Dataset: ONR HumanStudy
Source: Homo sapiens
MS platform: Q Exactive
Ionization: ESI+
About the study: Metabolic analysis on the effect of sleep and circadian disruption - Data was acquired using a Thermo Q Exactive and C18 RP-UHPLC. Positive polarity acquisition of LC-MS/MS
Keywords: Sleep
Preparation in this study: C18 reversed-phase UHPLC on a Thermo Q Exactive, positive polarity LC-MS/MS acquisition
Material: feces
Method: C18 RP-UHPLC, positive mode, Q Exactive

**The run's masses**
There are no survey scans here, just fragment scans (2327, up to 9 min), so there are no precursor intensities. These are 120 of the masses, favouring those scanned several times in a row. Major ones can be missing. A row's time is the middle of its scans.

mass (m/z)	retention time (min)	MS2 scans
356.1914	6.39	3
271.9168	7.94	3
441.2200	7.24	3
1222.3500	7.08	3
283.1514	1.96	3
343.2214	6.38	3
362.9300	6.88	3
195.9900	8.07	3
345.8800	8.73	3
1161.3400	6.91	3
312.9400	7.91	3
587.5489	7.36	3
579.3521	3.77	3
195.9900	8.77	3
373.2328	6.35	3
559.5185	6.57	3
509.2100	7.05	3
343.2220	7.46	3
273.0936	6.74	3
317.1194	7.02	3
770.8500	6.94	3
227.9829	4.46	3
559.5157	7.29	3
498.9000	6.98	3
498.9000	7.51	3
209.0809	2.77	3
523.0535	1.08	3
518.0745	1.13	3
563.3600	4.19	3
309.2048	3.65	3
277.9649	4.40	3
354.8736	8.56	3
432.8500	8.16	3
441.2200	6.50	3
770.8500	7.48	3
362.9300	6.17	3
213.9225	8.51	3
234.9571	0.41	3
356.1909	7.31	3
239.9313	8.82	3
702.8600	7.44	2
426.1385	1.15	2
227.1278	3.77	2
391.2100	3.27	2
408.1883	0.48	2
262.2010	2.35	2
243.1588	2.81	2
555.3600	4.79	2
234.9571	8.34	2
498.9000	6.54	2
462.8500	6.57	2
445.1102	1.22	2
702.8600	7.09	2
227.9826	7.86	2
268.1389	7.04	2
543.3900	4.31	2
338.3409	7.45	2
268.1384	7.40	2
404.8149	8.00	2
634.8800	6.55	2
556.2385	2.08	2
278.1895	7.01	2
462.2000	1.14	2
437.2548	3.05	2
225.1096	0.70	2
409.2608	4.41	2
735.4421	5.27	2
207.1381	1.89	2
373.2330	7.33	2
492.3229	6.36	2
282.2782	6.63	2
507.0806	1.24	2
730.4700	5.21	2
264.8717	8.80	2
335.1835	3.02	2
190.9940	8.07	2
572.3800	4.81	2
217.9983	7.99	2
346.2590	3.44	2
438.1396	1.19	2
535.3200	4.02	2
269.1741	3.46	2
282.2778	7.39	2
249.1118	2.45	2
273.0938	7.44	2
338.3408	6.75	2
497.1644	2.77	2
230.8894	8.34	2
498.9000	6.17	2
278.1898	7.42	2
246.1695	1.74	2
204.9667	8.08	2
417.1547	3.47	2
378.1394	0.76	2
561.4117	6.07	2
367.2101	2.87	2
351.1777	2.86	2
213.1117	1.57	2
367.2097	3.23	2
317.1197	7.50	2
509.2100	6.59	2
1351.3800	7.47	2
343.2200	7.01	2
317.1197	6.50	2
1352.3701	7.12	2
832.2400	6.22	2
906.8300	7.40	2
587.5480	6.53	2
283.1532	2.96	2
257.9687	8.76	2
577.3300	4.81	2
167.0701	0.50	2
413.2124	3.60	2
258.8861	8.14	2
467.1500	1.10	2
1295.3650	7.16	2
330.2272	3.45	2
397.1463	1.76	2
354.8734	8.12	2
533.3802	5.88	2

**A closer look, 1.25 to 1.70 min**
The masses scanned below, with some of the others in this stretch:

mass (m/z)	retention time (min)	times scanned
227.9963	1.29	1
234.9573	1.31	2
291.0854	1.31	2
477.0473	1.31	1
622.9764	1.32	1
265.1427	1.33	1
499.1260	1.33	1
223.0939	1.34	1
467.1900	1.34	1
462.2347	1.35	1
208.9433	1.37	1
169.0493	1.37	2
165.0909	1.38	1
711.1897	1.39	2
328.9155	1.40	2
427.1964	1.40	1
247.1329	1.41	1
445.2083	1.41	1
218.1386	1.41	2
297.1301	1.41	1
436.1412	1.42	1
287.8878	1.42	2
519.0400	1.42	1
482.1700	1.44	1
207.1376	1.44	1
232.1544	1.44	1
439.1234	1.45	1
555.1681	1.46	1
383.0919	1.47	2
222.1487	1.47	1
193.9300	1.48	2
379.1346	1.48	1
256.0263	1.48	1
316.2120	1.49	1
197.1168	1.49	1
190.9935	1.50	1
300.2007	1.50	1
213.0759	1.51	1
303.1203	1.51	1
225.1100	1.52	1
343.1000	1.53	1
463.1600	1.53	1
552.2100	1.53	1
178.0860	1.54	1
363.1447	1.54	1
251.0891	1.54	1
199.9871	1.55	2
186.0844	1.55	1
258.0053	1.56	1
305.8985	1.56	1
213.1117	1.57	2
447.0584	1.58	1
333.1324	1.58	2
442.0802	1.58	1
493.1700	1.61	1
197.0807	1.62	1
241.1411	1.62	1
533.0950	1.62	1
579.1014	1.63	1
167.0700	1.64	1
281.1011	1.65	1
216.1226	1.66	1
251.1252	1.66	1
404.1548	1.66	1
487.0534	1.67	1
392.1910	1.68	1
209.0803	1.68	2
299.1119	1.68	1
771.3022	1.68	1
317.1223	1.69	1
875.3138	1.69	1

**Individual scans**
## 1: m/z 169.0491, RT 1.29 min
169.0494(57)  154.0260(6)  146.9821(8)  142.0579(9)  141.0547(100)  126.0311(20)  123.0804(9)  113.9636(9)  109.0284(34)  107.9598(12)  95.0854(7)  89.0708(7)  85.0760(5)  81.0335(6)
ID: Ion C8H9O4+, likely [M+H]+ of C8H8O4; structure open. (p = 0.93).
Peaks:
  81.0335 = C5H5O+ (loss of C3H4O3)
  109.0284 = C6H5O2+ (loss of C2H4O2)
  141.0547 = C7H9O3+ (loss of CO)
  169.0494 = C8H9O4+ (precursor)
Candidates for C8H8O4 [M+H]+, with the chance of each:
  2,6-Dimethoxyquinone, COC1=CC(=O)C=C(OC)C1=O 15%
  3-hydroxy-4-methoxy-6-oxocyclohexa-2,4-diene-1-carbaldehyde, COC1=CC(=O)C(C=O)C=C1O 11%
  (4-methoxy-6-oxocyclohexa-1,3-dien-1-yl) formate, COC1=CC=C(OC=O)C(=O)C1 8%
  none of these 66%

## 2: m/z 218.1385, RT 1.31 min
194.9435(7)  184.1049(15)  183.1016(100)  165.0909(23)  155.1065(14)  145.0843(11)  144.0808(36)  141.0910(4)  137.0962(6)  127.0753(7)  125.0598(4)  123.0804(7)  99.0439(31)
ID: Ion C10H20NO4+, likely [M+NH4]+ of C10H16O4; structure open. (p = 0.96).
Peaks:
  99.0439 = C5H7O2+
  125.0598 = C7H9O2+
  127.0753 = C7H11O2+ (loss of C3H9NO2)
  137.0962 = C9H13O+
  141.0910 = C8H13O2+ (loss of C2H7NO2)
  155.1065 = C9H15O2+ (loss of CH5NO2)
  165.0909 = C10H13O2+ (loss of 2 H2O + NH3)
  183.1016 = C10H15O3+ (loss of H2O + NH3)
Candidates for C10H16O4 [M+NH4]+, with the chance of each:
  6,9-dioxo-decanoic acid, CC(=O)CCC(=O)CCCCC(=O)O 44%
  none of these 56%

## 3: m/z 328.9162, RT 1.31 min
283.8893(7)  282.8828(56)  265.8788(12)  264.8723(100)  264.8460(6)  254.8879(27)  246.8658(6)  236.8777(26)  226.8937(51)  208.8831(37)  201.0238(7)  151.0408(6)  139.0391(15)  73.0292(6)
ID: Reads as inorganic or metal-containing ion. (p = 0.80)

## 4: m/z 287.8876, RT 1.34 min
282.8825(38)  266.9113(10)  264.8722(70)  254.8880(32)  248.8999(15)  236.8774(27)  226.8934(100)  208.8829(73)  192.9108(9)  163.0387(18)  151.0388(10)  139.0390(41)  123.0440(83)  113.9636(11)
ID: Reads as inorganic or metal-containing ion. (p = 0.80)

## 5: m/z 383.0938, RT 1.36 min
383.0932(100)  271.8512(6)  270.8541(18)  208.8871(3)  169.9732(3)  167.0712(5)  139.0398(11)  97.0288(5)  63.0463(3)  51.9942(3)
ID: Tentative composition C15H20NaO10+. This ion alone may not settle the call.

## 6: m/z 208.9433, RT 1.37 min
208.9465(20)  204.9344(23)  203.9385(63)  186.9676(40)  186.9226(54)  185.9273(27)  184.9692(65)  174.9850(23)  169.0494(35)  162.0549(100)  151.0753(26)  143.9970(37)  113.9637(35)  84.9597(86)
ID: Reads as inorganic or metal-containing ion. This scan alone may not settle the call. (p = 0.78)

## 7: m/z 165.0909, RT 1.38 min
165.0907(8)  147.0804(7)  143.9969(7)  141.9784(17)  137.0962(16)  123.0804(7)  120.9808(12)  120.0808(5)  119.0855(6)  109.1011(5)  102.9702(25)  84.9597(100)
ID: Ion formula C10H13O2+; adduct and structure open. Some main peaks are unassigned, so the spectrum may be mixed.

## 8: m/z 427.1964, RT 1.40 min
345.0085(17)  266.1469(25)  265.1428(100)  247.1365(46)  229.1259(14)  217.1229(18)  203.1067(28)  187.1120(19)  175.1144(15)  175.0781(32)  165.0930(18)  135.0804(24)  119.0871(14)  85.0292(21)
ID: Ion formula C21H31O9+; adduct and structure open. This ion alone may not settle the call.

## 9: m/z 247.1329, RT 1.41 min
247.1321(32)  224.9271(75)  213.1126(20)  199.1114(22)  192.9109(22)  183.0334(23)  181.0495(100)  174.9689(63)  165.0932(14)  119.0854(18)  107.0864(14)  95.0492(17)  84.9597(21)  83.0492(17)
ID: Tentative composition C15H19O3+. Some main peaks are unassigned, so the spectrum may be mixed.

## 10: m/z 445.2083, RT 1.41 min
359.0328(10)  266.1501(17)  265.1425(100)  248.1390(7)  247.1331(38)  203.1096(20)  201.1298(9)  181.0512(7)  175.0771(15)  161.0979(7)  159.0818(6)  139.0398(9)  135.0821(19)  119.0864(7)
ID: Ion C21H33O10+, likely [M+H]+ of C21H32O10; structure open. (p = 0.95). Class: Prenol lipids.
Peaks:
  119.0864 = C9H11+
  139.0398 = C7H7O3+
  159.0818 = C11H11O+
  181.0512 = C9H9O4+
  247.1331 = C15H19O3+
  265.1425 = C15H21O4+
Candidates for C21H32O10 [M+H]+, with the chance of each:
  dihydrophaseic acid 4-O-glucoside, CC(C=CC1(O)C2(C)COC1(C)CC(OC1OC(CO)C(O)C(O)C1O)C2)=CC(=O)O 45%
  CC1C2(OC3OC(CO)C(O)C(O)C3O)CC34CC(=O)OC3(CC(O)C4C)C1(C)CO2 5%
  none of these 50%

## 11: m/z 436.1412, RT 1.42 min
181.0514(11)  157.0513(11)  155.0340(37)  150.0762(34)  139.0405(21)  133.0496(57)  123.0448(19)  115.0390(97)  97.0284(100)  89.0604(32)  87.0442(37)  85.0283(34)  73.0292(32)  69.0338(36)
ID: Tentative composition C17H26NO12+. This scan alone may not settle the call. (p = 0.83).
Peaks:
  69.0338 = C4H5O+
  73.0292 = C3H5O2+
  85.0283 = C4H5O2+
  87.0442 = C4H7O2+
  89.0604 = C4H9O2+
  97.0284 = C5H5O2+
  115.0390 = C5H7O3+
  123.0448 = C7H7O2+
  133.0496 = C5H9O4+
  139.0405 = C7H7O3+
  150.0762 = C5H12NO4+
  155.0340 = C7H7O4+

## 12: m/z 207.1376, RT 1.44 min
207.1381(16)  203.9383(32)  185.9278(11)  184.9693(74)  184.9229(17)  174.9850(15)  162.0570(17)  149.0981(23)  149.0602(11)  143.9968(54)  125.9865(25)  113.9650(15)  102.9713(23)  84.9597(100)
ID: Ion formula C13H19O2+; adduct and structure open. This scan alone may not settle the call. Some main peaks are unassigned, so the spectrum may be mixed.

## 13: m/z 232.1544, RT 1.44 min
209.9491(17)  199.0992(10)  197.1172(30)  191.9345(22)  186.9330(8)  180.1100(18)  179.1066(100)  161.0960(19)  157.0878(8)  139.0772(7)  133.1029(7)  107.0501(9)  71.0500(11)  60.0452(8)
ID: Ion C11H22NO4+, likely [M+NH4]+ of C11H18O4; structure open. (p = 0.94).
Peaks:
  71.0500 = C4H7O+
  107.0501 = C7H7O+
  161.0960 = C11H13O+
  179.1066 = C11H15O2+ (loss of 2 H2O + NH3)
  197.1172 = C11H17O3+ (loss of H2O + NH3)

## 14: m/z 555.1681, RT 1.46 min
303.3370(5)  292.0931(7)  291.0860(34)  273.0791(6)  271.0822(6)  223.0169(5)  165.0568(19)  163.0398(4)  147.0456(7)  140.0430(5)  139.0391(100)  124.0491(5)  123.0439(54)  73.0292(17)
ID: Ion C25H31O14+, likely [M+H]+ of C25H30O14; structure open. (p = 0.97). Class: Flavonoids.
Peaks:
  73.0292 = C3H5O2+
  123.0439 = C7H7O2+
  139.0391 = C7H7O3+
  163.0398 = C9H7O3+
  271.0822 = C12H15O7+
  273.0791 = C8H17O10+
  291.0860 = C15H15O6+

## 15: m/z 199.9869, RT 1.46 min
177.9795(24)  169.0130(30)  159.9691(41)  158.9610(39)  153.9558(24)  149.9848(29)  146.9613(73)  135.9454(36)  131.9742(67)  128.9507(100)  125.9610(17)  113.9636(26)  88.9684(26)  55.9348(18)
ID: Reads as inorganic or metal-containing ion. (p = 0.80)

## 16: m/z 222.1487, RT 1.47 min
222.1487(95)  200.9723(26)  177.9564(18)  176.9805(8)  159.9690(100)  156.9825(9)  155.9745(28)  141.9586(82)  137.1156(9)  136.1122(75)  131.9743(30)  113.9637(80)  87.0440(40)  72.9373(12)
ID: Tentative composition C13H20NO2+. Some main peaks are unassigned, so the spectrum may be mixed.

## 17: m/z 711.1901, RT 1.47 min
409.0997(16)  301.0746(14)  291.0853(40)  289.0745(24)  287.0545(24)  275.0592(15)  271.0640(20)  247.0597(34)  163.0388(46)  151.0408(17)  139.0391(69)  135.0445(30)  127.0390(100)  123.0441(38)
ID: Ion C35H35O16+, likely [M+H]+ of C35H34O16; structure open. (p = 0.96). Class: Flavonoids.
Peaks:
  123.0441 = C7H7O2+
  127.0390 = C6H7O3+
  135.0445 = C8H7O2+
  139.0391 = C7H7O3+
  163.0388 = C9H7O3+
  247.0597 = C13H11O5+
  271.0640 = C8H15O10+
  275.0592 = C7H15O11+
  287.0545 = C15H11O6+
  289.0745 = C8H17O11+
  291.0853 = C15H15O6+
  301.0746 = C9H17O11+
  409.0997 = C15H21O13+
Candidates for C35H34O16 [M+H]+, with the chance of each:
  Oc1cc(O)c2c(c1)OC(c1ccc(O)c(O)c1)C(OC1OCC(O)C(O)C1O)C2c1c(O)cc(O)c2c1OC(c1ccc(O)c(O)c1)C(O)C2 (in silico) 16%
  Oc1cc(O)c2c(c1)OC(c1ccc(O)c(O)c1)C(O)C2c1c(OC2OCC(O)C(O)C2O)cc(O)c2c1OC(c1ccc(O)c(O)c1)C(O)C2 6%
  none of these 78%

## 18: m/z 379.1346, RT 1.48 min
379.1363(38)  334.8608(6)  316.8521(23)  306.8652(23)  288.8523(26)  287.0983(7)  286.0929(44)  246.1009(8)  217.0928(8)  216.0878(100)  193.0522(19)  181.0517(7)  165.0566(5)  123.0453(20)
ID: Tentative formulas, best first: C14H23N2O10+, score 0.09.

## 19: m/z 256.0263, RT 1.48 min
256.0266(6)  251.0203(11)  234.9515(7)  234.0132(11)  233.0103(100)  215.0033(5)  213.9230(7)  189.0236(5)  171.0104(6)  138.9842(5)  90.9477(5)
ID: Probably not a sample metabolite as such: iron adduct ion, FeC9H14NO4+. (p = 0.76)

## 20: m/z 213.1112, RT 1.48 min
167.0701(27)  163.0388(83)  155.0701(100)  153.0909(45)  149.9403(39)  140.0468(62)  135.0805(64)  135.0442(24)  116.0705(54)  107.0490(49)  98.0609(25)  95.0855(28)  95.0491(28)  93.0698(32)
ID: Tentative composition C11H17O4+. This scan alone may not settle the call. (p = 0.90).
Peaks:
  93.0698 = C7H9+
  95.0491 = C6H7O+
  95.0855 = C7H11+
  107.0490 = C7H7O+
  135.0442 = C8H7O2+
  135.0805 = C9H11O+ (loss of C2H6O3)
  153.0909 = C9H13O2+ (loss of C2H4O2)
  155.0701 = C8H11O3+ (loss of C3H6O)
  167.0701 = C9H11O3+ (loss of C2H6O)

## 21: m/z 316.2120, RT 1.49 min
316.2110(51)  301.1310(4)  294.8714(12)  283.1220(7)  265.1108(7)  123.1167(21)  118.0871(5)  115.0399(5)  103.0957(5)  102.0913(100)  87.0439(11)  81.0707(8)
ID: Tentative composition C16H30NO5+. This scan alone may not settle the call. (p = 0.76).
Peaks:
  81.0707 = C6H9+
  87.0439 = C4H7O2+
  102.0913 = C5H12NO+
  115.0399 = C5H7O3+
  118.0871 = C5H12NO2+
  123.1167 = C9H15+
  316.2110 = C16H30NO5+ (precursor)
Candidates for C16H29NO5 [M+H]+, with the chance of each:
  COC(=O)CCC(=O)OCCN1C(C)(C)CC(O)CC1(C)C 10%
  none of these 90%

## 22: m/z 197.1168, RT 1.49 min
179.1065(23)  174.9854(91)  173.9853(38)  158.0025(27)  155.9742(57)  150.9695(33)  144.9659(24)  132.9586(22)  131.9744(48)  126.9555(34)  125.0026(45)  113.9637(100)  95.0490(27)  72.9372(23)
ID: Tentative composition C11H17O3+. Some main peaks are unassigned, so the spectrum may be mixed.

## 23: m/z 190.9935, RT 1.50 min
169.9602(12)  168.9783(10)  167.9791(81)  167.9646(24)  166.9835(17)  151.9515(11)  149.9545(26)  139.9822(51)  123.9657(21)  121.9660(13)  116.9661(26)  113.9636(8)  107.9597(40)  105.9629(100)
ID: Reads as inorganic or metal-containing ion. (p = 0.80)

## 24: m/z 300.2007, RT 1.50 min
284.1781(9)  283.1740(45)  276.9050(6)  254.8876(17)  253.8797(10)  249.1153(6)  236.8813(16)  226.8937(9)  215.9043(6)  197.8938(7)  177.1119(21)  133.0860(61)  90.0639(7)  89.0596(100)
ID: Tentative composition C12H30NO7+. This scan alone may not settle the call. (p = 0.84).
Peaks:
  89.0596 = C4H9O2+
  133.0860 = C6H13O3+
  283.1740 = C12H27O7+ (loss of NH3)
Candidates for C12H26O7 [M+NH4]+, with the chance of each:
  Hexaethylene glycol, OCCOCCOCCOCCOCCOCCO 25%
  COC(COCCOCCOCC(OC)OC)OC 4%
  none of these 71%

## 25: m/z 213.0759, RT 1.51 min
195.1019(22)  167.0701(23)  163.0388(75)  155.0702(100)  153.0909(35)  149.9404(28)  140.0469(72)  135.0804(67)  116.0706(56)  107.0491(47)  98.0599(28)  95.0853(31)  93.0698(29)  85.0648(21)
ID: Tentatively Danielone, COc1cc(C(=O)CO)cc(OC)c1O (C10H12O5, [M+H]+). (p = 0.62).
Peaks:
  85.0648 = C5H9O+
  93.0698 = C7H9+
  95.0853 = C7H11+
  107.0491 = C7H7O+
  135.0804 = C9H11O+ (loss of CH2O4)
  155.0702 = C8H11O3+ (loss of C2H2O2)
  163.0388 = C9H7O3+
  167.0701 = C9H11O3+ (loss of CH2O2)
Candidates for C10H12O5 [M+H]+, with the chance of each:
  Danielone, COc1cc(C(=O)CO)cc(OC)c1O 62%
  none of these 38%

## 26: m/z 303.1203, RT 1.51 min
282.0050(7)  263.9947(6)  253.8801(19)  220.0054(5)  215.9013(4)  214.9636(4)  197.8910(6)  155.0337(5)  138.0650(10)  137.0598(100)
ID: Ion C17H19O5+, likely [M+H]+ of C17H18O5; structure open. This scan alone may not settle the call. (p = 0.84).
Peaks:
  137.0598 = C8H9O2+
  155.0337 = C7H7O4+

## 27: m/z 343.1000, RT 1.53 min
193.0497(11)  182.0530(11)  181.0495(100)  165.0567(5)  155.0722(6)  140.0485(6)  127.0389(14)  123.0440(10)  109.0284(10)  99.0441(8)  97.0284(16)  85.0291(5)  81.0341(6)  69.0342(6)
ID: Ion formula C15H19O9+; adduct and structure open. (p = 1.00).
Peaks:
  69.0342 = C4H5O+
  81.0341 = C5H5O+
  85.0291 = C4H5O2+
  97.0284 = C5H5O2+
  99.0441 = C5H7O2+
  109.0284 = C6H5O2+
  123.0440 = C7H7O2+
  127.0389 = C6H7O3+
  181.0495 = C9H9O4+
  193.0497 = C10H9O4+

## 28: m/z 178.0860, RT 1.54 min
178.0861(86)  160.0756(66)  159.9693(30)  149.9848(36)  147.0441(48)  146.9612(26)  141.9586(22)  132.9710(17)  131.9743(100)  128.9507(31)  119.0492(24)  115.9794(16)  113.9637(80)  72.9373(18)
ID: Tentative composition C10H12NO2+. Some main peaks are unassigned, so the spectrum may be mixed.

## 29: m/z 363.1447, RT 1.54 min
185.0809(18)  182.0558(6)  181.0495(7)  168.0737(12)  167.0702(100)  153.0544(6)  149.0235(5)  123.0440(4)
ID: Ion C19H23O7+, likely [M+H]+ of C19H22O7; structure open. (p = 0.94).
Peaks:
  123.0440 = C7H7O2+
  149.0235 = C8H5O3+
  153.0544 = C8H9O3+
  167.0702 = C9H11O3+
  181.0495 = C9H9O4+
  185.0809 = C9H13O4+

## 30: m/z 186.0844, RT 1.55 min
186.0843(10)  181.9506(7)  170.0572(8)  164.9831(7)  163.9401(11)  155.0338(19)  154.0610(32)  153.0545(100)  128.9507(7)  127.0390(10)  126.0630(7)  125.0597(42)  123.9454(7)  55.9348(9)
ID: Ion C9H13O4+, likely [M+H]+ of C9H12O4; structure open. The selected precursor is its M+1 isotope peak. (p = 0.92)

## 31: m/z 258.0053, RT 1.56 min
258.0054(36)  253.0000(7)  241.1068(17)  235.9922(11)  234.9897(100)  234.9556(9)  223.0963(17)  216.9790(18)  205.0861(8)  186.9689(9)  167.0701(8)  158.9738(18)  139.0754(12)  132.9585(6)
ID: Probably not a sample metabolite as such: iron adduct ion, FeC8H12NO5+. (p = 0.58)

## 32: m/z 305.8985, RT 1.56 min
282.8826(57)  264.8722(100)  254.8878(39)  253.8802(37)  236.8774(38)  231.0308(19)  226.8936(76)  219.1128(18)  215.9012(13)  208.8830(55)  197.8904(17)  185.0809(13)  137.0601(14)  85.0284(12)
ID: Reads as inorganic or metal-containing ion. (p = 0.80)

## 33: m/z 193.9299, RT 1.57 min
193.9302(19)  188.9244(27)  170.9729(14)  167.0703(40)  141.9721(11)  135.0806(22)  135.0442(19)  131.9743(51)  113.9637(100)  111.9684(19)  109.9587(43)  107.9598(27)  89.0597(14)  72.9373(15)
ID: Reads as inorganic or metal-containing ion. (p = 0.80)

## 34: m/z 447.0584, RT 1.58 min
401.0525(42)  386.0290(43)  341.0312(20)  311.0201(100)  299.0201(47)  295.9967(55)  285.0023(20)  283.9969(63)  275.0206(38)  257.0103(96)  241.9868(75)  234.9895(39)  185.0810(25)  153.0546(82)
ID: Losses from the precursor: CH2O2 to 401.0525. Tentative formulas, best first: C20H15O12+, score 0.40; C17H19O12S+, score 0.27.

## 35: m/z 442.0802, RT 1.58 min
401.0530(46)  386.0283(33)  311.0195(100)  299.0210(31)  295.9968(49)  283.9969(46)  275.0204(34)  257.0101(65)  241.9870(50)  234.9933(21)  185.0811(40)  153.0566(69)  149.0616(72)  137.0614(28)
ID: Tentative formulas, best first: C18H20NO10S+, score 0.24.

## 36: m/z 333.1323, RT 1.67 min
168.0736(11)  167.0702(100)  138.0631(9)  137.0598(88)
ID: Level 3: related to the [M+H]+ ion of Epiafzelechin Trimethyl Ether, COc1ccc(C2Oc3cc(OC)cc(OC)c3CC2O)cc1, with +O (+15.9949 Da). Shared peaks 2, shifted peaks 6. Formula C18H20O6, [M+H]+. Reads as an extra oxygen (hydroxylated or oxidized form). The scaffold is a hypothesis.
Peaks:
  137.0598 = C8H9O2+
  167.0702 = C9H11O3+

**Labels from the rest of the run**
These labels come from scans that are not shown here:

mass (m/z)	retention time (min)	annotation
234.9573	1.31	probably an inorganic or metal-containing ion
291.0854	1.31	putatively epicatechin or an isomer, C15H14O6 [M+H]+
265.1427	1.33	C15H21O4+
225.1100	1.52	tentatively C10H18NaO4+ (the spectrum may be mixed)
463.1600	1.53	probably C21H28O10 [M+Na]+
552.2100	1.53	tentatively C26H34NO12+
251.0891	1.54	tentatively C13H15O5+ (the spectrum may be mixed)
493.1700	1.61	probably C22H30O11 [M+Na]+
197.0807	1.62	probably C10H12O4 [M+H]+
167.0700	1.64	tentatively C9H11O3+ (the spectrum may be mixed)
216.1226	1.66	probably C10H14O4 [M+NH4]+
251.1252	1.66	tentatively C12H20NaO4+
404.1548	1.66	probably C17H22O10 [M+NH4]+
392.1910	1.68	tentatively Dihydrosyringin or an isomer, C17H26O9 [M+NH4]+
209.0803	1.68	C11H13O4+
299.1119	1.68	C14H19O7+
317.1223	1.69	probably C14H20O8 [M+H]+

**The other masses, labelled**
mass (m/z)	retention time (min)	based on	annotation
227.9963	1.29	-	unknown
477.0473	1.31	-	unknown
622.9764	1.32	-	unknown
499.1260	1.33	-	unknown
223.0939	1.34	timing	probably [M+Na]+ of the molecule that gives 218.1386 (C10H16O4)
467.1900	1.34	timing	probably [M+Na]+ of the molecule that gives 445.2083 (C21H32O10)
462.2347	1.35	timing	probably [M+NH4]+ of the molecule that gives 445.2083 (C21H32O10)
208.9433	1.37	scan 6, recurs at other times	probably an inorganic or metal-containing ion (perhaps background, or a peak's tail)
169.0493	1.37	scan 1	probably C8H8O4 [M+H]+
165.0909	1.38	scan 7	probably C10H13O2+ (the spectrum may be mixed)
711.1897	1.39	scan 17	probably C35H34O16 [M+H]+
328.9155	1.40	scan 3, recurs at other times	probably an inorganic or metal-containing ion (perhaps background, or a peak's tail)
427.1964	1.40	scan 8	probably C21H31O9+
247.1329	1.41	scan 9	tentatively C15H19O3+ (the spectrum may be mixed)
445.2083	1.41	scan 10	probably C21H32O10 [M+H]+
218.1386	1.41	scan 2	probably C10H16O4 [M+NH4]+
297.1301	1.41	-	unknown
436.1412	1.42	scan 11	tentatively C17H26NO12+
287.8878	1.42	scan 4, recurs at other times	probably an inorganic or metal-containing ion (perhaps background, or a peak's tail)
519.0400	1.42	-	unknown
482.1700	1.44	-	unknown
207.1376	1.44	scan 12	probably C13H19O2+ (the spectrum may be mixed)
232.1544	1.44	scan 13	probably C11H18O4 [M+NH4]+
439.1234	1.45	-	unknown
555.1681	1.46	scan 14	probably C25H30O14 [M+H]+
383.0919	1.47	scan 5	tentatively C15H20NaO10+
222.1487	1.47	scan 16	tentatively C13H20NO2+ (the spectrum may be mixed)
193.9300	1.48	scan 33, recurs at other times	probably an inorganic or metal-containing ion (perhaps background, or a peak's tail)
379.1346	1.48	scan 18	unknown
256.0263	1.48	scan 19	probably an iron adduct ion
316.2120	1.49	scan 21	tentatively C16H30NO5+
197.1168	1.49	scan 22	tentatively C11H17O3+ (the spectrum may be mixed)
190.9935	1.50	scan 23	probably an inorganic or metal-containing ion
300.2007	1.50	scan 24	tentatively C12H30NO7+
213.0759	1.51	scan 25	tentatively Danielone, C10H12O5 [M+H]+
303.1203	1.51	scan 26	probably C17H18O5 [M+H]+
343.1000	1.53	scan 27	C15H19O9+
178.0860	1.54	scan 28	tentatively C10H12NO2+ (the spectrum may be mixed)
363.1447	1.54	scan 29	probably C19H22O7 [M+H]+
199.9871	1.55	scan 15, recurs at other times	probably an inorganic or metal-containing ion (perhaps background, or a peak's tail)
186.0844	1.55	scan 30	perhaps an isotope peak of C9H13O4+
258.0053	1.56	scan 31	probably an iron adduct ion
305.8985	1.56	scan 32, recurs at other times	probably an inorganic or metal-containing ion (perhaps background, or a peak's tail)
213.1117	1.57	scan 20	tentatively C11H17O4+
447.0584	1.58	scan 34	unknown
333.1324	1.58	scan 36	probably C18H20O6 [M+H]+
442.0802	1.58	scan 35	unknown
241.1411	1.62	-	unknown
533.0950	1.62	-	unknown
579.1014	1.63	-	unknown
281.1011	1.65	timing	probably [M+H-2H2O]+ of the molecule that gives 317.1223 (C14H20O8)
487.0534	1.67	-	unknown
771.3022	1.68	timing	probably [2M+Na]+ of the molecule that gives 392.1910 (tentatively Dihydrosyringin or an isomer)
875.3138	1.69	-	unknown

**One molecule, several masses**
- At 1.41 min, 3 masses probably come from one molecule, C21H32O10: 445.2083 [M+H]+, 467.1900 [M+Na]+ and 462.2347 [M+NH4]+.
- At 1.41 min, 2 masses probably come from one molecule, C10H16O4: 218.1386 [M+NH4]+ and 223.0939 [M+Na]+.
- At 1.68 min, 2 masses probably come from one molecule, tentatively Dihydrosyringin or an isomer (C17H26O9): 392.1910 [M+NH4]+ and 771.3022 [2M+Na]+.
- At 1.69 min, 2 masses probably come from one molecule, C14H20O8: 317.1223 [M+H]+ and 281.1011 [M+H-2H2O]+.